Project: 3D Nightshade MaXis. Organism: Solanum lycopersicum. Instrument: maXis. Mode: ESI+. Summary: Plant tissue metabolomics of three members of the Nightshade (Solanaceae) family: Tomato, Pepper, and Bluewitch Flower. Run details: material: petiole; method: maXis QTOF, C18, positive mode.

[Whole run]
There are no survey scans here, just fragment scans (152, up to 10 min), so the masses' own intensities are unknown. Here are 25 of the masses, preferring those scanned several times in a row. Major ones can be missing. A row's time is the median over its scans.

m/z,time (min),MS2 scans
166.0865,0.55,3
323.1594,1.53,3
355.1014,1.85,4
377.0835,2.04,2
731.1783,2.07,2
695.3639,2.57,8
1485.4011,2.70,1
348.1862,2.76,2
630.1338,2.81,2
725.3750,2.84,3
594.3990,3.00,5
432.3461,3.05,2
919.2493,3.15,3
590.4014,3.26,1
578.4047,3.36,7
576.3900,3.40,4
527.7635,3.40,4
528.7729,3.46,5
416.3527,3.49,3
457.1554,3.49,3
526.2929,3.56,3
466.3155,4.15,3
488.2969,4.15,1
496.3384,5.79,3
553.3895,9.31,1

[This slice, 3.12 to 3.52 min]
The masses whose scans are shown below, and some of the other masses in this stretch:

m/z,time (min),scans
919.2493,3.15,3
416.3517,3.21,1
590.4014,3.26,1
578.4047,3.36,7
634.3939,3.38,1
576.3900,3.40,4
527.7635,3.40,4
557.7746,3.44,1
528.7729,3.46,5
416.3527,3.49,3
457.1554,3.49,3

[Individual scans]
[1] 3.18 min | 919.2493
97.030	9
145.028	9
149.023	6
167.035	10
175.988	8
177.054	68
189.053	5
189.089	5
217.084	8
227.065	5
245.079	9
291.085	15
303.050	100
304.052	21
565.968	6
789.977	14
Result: The ion is C42H47O23+. Likely class: Flavonoids.
Fragment ions: m/z 145.028 C9H5O2+; m/z 149.023 C8H5O3+; m/z 167.035 C8H7O4+; m/z 177.054 C10H9O3+; m/z 245.079 C14H13O4+; m/z 291.085 C15H15O6+; m/z 303.050 C15H11O7+

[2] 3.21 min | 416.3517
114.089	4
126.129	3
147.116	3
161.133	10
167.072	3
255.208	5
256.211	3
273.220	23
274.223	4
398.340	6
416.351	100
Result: Tentative: Tomatidine (C27H45NO2, [M+H]+), C1CC2(NCC1C)OC1CC3C4CCC5CC(O)CCC5(C)C4CCC3(C)C1C2C, or a close isomer. Belongs to Lipids and lipid-like molecules / Steroids and steroid derivatives.
Fragment ions: m/z 126.129 C8H16N+; m/z 147.116 C11H15+; m/z 161.133 C12H17+; m/z 273.220 C19H29O+; m/z 398.340 C27H44NO+ (loss of H2O); m/z 416.351 C27H46NO2+ (precursor)

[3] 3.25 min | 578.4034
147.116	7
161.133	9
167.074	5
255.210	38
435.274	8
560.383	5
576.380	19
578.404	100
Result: The ion is C33H56NO7+. Likely class: Steroids and steroid derivatives.
Fragment ions: m/z 147.116 C11H15+; m/z 161.133 C12H17+; m/z 255.210 C19H27+; m/z 435.274 C25H39O6+; m/z 578.404 C33H56NO7+ (precursor)

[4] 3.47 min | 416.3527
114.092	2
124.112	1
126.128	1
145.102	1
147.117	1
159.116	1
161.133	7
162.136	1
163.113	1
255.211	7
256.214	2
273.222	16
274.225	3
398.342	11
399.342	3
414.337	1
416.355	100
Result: [M+H]+ of C27H45NO2. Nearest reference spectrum Tomatidine, CC1CCC2(NC1)OC1CC3C4CCC5CC(O)CCC5(C)C4CCC3(C)C1C2C; the fit is partial, so an isomer is as likely. Compound class: Lipids and lipid-like molecules / Steroids and steroid derivatives.
Fragment ions: m/z 114.092 C6H12NO+; m/z 124.112 C8H14N+; m/z 126.128 C8H16N+; m/z 145.102 C11H13+; m/z 147.117 C11H15+; m/z 159.116 C12H15+; m/z 161.133 C12H17+; m/z 255.211 C19H27+; m/z 273.222 C19H29O+; m/z 398.342 C27H44NO+ (loss of H2O); m/z 416.355 C27H46NO2+ (precursor)

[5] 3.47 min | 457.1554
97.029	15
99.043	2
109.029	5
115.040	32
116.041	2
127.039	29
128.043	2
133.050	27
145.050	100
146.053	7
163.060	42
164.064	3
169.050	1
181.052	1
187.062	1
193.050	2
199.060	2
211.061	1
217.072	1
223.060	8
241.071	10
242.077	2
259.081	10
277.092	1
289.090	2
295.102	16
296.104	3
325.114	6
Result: The ion is C17H29O14+. Likely class: Organooxygen compounds.
Fragment ions: m/z 97.029 C5H5O2+; m/z 109.029 C6H5O2+; m/z 115.040 C5H7O3+; m/z 127.039 C6H7O3+; m/z 133.050 C5H9O4+; m/z 145.050 C6H9O4+; m/z 163.060 C6H11O5+; m/z 223.060 C11H11O5+; m/z 241.071 C11H13O6+; m/z 259.081 C11H15O7+; m/z 295.102 C11H19O9+; m/z 325.114 C12H21O10+

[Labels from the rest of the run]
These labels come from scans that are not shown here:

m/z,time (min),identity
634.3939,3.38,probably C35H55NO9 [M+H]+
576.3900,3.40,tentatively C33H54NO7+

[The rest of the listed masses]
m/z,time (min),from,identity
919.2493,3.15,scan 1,C42H47O23+
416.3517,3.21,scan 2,"tentatively Tomatidine or an isomer, C27H45NO2 [M+H]+"
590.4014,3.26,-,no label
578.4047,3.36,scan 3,C33H56NO7+
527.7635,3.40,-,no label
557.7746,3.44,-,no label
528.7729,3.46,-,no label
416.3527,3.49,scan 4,"tentatively Tomatidine or an isomer, C27H45NO2 [M+H]+"
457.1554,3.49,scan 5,C17H29O14+